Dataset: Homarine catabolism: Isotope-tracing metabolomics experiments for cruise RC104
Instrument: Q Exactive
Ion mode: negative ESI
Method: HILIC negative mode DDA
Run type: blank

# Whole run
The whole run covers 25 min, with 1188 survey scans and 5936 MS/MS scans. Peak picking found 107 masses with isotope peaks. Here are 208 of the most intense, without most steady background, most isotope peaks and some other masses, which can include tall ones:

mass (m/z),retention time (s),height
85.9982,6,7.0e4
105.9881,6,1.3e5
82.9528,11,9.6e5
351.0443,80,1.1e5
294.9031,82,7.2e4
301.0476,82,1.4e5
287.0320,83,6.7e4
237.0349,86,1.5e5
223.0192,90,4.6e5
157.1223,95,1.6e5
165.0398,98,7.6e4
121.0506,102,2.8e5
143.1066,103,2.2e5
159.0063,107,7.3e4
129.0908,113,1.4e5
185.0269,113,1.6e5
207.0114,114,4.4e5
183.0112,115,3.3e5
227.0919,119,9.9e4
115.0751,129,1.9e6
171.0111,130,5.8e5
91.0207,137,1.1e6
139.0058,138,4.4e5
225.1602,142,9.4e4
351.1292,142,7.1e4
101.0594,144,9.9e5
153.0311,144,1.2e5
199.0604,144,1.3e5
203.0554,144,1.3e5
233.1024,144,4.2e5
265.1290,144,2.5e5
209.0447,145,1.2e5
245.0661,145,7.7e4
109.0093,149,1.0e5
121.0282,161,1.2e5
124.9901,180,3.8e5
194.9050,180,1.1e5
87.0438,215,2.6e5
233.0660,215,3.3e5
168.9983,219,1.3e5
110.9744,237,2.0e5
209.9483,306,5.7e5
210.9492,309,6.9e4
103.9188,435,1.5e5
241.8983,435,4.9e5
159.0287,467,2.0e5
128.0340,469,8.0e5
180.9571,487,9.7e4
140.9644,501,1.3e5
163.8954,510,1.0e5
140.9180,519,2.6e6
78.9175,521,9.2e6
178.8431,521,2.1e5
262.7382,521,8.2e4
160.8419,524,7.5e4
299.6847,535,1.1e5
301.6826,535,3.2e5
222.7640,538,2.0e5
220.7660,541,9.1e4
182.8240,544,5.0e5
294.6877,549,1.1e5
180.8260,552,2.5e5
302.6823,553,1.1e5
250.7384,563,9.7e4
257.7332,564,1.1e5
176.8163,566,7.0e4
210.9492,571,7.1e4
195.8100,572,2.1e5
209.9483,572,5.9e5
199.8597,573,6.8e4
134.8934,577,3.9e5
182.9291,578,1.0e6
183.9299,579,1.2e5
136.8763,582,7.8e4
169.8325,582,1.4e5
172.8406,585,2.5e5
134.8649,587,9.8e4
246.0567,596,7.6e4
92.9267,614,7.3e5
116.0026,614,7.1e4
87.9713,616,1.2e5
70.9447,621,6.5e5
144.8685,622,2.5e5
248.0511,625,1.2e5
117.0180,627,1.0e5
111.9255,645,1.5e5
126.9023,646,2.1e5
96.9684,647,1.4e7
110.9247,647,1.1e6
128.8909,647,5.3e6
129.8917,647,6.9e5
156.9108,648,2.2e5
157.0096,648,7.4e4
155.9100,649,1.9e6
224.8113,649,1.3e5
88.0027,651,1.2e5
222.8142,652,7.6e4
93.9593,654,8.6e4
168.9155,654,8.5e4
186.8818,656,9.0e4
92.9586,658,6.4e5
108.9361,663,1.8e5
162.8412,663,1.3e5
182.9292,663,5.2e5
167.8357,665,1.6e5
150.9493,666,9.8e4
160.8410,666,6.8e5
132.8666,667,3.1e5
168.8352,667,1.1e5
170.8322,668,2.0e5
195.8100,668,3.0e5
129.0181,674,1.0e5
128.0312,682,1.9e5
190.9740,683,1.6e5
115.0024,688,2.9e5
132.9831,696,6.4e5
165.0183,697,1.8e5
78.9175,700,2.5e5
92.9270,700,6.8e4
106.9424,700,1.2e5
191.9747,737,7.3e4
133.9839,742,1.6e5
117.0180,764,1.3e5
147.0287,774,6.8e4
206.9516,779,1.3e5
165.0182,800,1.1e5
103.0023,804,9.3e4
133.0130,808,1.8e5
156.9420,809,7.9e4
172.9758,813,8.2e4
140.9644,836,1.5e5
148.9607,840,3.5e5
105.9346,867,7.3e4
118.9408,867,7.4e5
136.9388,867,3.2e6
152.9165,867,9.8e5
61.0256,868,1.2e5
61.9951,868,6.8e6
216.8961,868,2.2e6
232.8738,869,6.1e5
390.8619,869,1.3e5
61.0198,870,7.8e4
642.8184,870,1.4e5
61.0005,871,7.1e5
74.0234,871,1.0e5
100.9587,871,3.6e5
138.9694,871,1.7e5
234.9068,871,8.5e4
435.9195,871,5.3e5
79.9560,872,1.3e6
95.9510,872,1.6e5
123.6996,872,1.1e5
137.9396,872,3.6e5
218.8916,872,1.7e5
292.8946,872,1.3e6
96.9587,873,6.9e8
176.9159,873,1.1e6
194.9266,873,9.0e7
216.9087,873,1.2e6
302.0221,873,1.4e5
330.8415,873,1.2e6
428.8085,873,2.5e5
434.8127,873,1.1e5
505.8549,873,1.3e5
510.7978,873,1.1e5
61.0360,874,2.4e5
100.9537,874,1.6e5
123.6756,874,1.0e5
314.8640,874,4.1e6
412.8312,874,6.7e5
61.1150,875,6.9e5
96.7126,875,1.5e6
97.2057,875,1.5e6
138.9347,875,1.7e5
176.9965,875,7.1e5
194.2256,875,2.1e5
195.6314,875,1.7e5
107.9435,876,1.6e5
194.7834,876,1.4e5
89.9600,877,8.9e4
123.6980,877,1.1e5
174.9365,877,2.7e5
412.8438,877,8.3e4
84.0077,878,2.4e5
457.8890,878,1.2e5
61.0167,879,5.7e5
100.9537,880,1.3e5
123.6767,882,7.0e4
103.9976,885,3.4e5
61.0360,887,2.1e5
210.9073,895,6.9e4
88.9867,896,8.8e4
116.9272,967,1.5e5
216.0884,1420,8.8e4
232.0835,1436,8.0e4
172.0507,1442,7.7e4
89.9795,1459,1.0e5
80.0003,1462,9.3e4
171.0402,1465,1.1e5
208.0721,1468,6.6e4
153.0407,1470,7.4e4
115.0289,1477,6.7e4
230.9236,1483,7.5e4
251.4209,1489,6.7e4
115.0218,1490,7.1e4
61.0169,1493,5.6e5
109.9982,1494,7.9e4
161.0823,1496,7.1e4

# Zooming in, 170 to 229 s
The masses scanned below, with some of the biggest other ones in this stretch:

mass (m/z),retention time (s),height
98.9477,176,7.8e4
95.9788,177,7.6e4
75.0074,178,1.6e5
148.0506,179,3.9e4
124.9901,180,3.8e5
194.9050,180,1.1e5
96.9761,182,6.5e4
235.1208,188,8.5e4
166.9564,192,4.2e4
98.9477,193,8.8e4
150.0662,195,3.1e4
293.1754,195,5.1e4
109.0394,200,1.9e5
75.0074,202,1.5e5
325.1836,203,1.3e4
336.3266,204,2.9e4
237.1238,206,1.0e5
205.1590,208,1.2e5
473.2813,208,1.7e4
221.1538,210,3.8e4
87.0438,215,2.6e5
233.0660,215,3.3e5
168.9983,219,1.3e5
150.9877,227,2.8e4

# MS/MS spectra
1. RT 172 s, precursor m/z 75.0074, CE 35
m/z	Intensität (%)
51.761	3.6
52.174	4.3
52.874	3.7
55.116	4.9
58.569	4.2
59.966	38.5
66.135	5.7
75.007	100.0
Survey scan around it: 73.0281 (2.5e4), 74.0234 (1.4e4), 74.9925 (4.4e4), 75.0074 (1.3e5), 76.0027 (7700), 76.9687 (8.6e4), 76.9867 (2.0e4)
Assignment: Reads as inorganic or metal-containing ion. This scan alone may not settle the call.

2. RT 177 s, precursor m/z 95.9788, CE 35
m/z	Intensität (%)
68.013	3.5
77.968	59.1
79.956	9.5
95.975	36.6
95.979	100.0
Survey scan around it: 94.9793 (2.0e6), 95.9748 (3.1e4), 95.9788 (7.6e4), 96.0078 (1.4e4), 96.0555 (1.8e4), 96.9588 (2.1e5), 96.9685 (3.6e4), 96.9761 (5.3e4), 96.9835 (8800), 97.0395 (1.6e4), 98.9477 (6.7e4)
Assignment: Reads as inorganic or metal-containing ion.

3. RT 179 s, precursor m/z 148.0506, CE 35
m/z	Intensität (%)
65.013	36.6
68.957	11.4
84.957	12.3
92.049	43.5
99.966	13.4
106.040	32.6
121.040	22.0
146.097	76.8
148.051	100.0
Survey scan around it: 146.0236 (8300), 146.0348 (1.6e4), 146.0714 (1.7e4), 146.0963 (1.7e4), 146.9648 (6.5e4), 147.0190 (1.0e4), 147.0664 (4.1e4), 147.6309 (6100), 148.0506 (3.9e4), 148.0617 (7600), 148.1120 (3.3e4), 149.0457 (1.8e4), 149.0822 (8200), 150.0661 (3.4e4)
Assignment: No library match. No confident formula. Losses from the precursor: C2H2O to 106.040. The spectrum may be mixed.

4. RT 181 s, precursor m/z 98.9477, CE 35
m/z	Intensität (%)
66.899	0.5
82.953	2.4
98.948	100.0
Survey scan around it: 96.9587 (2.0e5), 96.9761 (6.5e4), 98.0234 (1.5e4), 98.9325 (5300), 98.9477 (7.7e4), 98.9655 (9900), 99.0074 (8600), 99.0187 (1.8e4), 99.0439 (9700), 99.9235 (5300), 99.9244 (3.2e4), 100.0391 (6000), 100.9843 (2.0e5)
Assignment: Reads as inorganic or metal-containing ion. This scan alone may not settle the call.

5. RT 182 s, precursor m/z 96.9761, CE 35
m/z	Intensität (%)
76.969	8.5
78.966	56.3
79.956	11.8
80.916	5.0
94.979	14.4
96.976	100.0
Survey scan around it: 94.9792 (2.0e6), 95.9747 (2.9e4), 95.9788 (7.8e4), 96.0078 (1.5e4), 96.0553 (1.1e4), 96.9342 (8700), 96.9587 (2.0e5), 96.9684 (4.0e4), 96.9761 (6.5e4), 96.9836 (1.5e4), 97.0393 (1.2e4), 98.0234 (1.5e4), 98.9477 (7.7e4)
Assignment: Reads as inorganic or metal-containing ion. The spectrum may be mixed.

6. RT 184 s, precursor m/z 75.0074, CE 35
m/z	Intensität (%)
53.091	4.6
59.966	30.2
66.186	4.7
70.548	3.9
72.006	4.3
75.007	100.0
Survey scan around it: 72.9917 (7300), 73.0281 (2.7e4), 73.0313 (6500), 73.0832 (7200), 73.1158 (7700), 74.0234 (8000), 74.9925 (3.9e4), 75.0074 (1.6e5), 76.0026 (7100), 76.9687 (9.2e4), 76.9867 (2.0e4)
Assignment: Reads as inorganic or metal-containing ion. This scan alone may not settle the call.

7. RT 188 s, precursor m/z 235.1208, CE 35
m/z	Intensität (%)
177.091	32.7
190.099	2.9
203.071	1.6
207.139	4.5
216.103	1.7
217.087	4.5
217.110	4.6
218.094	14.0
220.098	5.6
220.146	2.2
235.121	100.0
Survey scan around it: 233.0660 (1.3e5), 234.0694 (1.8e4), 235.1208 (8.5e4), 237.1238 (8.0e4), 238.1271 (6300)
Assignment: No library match. No confident formula. Losses from the precursor: NH3 to 218.094, H2O to 217.110.

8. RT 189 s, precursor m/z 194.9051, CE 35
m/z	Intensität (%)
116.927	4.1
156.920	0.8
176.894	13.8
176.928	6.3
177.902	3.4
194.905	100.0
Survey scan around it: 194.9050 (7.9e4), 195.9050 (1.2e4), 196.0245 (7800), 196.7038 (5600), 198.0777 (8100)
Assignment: Reads as inorganic or metal-containing ion.

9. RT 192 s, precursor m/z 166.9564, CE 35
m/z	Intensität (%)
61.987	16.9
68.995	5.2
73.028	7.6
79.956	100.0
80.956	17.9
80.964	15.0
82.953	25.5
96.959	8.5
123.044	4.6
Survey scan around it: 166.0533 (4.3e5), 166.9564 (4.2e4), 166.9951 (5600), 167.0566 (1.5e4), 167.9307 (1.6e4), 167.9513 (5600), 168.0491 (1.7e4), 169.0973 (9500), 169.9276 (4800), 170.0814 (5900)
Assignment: Reads as inorganic or metal-containing ion.

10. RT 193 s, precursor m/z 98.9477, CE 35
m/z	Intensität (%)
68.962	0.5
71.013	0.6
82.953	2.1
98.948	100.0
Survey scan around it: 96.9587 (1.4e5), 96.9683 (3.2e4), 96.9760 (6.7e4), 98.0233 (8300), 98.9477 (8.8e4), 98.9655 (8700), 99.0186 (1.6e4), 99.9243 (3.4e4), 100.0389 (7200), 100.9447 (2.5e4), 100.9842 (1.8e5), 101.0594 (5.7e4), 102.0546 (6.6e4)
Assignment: Reads as inorganic or metal-containing ion.

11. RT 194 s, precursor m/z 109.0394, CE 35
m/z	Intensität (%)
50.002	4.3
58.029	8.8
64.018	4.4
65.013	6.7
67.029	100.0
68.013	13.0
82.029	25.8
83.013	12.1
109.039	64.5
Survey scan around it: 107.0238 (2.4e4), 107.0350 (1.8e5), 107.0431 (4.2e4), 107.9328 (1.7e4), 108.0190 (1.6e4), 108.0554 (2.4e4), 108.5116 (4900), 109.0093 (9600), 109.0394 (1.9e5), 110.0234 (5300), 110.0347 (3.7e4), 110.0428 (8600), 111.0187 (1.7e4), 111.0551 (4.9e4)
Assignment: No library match. No confident formula. Losses from the precursor: HCN to 82.029, C2H2O to 67.029.

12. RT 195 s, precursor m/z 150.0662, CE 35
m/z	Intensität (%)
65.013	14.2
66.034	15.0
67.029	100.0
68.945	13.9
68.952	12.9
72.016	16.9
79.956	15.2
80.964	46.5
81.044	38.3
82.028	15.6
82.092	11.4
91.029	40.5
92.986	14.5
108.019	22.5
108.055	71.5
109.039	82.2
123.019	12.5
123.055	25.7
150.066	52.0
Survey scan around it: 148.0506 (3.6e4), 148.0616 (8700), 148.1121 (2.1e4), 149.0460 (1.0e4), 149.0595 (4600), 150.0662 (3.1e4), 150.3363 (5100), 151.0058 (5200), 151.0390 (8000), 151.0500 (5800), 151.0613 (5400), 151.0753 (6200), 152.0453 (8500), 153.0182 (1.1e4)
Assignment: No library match. No confident formula. Losses from the precursor: HCN to 123.055, C2H2O to 108.055, C3H6 to 108.019.

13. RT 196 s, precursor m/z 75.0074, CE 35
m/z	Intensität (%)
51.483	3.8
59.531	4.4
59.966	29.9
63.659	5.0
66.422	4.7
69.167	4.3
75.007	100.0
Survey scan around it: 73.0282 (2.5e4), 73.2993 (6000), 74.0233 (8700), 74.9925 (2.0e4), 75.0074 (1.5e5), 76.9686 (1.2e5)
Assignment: Reads as inorganic or metal-containing ion. This scan alone may not settle the call.

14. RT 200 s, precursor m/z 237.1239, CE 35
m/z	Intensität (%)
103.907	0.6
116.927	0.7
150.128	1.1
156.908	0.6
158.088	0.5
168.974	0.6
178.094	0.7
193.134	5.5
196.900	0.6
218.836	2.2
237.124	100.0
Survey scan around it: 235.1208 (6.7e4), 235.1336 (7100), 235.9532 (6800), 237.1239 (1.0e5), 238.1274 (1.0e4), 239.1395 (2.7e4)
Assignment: Ion formula C12H17N2O3-; adduct and structure open. This scan alone may not settle the call.

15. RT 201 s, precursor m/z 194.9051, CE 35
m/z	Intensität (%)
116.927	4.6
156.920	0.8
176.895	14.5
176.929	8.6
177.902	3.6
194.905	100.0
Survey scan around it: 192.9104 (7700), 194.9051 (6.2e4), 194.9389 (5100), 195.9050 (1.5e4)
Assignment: Reads as inorganic or metal-containing ion.

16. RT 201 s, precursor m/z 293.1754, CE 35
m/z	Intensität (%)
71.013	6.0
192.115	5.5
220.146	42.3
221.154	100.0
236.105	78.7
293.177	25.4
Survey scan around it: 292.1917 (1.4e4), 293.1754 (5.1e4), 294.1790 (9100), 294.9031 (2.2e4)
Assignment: Ion formula C17H25O4-; adduct and structure open. This scan alone may not settle the call.

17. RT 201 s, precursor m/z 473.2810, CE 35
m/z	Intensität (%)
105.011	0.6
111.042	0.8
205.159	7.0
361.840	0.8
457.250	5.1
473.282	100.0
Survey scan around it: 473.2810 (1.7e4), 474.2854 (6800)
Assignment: Best ion formula, uncertain: C28H42O4P-. This scan alone may not settle the call.

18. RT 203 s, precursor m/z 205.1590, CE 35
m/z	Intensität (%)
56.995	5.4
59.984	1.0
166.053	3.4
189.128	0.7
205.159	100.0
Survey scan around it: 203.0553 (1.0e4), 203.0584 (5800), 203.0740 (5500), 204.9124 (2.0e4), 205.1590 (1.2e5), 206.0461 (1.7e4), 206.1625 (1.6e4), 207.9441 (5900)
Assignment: Best ion formula, uncertain: C14H21O-. Possibly formed in the source.

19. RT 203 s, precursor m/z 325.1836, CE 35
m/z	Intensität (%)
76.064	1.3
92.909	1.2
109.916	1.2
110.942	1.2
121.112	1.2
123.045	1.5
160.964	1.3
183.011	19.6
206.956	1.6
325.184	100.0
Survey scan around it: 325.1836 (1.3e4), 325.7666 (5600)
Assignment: Ion C18H29O3S-, likely [M-H]- of C18H30O3S; structure open.

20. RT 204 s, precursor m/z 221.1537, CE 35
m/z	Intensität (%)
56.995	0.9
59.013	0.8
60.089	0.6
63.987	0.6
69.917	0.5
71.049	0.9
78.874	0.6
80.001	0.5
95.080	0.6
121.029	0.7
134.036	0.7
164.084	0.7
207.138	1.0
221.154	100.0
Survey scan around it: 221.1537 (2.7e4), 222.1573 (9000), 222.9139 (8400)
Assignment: Ion formula C14H21O2-; adduct and structure open. This scan alone may not settle the call.

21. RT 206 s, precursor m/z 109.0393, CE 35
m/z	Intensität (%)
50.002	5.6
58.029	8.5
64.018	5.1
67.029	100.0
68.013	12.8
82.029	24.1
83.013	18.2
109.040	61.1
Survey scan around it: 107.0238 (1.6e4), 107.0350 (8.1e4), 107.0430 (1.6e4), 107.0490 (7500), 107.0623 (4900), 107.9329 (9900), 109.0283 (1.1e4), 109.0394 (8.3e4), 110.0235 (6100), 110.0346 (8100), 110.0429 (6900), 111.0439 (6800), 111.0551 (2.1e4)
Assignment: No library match. No confident formula. Losses from the precursor: HCN to 82.029, C2H2O to 67.029.

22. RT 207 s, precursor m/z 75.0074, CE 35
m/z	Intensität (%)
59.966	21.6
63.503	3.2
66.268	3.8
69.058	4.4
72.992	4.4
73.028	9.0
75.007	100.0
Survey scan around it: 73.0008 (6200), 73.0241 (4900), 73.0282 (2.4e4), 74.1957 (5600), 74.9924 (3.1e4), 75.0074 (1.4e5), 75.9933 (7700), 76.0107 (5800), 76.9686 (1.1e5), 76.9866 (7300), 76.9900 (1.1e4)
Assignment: Reads as inorganic or metal-containing ion. This scan alone may not settle the call.

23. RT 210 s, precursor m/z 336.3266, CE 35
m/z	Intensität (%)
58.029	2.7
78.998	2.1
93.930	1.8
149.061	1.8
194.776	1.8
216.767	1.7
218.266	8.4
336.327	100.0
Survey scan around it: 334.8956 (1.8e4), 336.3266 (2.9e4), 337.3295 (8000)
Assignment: Ion formula C22H42NO-; adduct and structure open. This scan alone may not settle the call.

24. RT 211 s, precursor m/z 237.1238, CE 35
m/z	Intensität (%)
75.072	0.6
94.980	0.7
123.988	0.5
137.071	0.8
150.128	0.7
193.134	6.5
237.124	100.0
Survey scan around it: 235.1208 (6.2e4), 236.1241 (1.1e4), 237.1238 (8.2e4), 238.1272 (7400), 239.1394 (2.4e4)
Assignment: Best ion formula, uncertain: C12H17N2O3-. This scan alone may not settle the call.

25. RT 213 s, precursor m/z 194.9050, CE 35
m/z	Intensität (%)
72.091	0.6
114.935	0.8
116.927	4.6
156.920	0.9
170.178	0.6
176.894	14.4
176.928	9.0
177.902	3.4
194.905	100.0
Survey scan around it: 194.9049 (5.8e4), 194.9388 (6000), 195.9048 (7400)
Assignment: Reads as inorganic or metal-containing ion.

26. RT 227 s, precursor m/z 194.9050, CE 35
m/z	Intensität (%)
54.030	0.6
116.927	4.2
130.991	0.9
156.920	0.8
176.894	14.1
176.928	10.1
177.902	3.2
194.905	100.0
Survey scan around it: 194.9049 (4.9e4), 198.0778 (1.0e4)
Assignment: Reads as inorganic or metal-containing ion.

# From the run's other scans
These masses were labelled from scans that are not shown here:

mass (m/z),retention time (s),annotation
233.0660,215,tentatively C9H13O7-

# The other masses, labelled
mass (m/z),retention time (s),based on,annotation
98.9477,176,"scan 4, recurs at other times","probably an inorganic or metal-containing ion (perhaps background, or a peak's tail)"
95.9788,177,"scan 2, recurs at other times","probably an inorganic or metal-containing ion (perhaps background, or a peak's tail)"
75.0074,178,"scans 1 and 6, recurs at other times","probably an inorganic or metal-containing ion (perhaps background, or a peak's tail)"
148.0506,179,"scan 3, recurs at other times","no label (perhaps background, or a peak's tail)"
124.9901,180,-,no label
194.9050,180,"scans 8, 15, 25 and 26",probably an inorganic or metal-containing ion
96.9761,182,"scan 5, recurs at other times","probably an inorganic or metal-containing ion (perhaps background, or a peak's tail)"
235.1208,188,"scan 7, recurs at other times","no label (perhaps background, or a peak's tail)"
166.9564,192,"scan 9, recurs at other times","probably an inorganic or metal-containing ion (perhaps background, or a peak's tail)"
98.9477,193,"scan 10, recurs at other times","probably an inorganic or metal-containing ion (perhaps background, or a peak's tail)"
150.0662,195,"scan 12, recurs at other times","no label (perhaps background, or a peak's tail)"
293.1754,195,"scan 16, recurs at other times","probably C17H25O4- (perhaps background, or a peak's tail)"
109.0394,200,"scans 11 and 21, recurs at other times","no label (perhaps background, or a peak's tail)"
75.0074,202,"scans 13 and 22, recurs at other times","probably an inorganic or metal-containing ion (perhaps background, or a peak's tail)"
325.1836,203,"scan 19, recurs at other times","probably C18H30O3S [M-H]- (perhaps background, or a peak's tail)"
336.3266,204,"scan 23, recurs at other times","probably C22H42NO- (perhaps background, or a peak's tail)"
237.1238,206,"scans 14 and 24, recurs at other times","probably C12H17N2O3- (perhaps background, or a peak's tail)"
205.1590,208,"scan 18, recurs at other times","tentatively C14H21O- (perhaps background, or a peak's tail)"
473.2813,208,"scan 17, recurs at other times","tentatively C28H42O4P- (perhaps background, or a peak's tail)"
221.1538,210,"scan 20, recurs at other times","probably C14H21O2- (perhaps background, or a peak's tail)"
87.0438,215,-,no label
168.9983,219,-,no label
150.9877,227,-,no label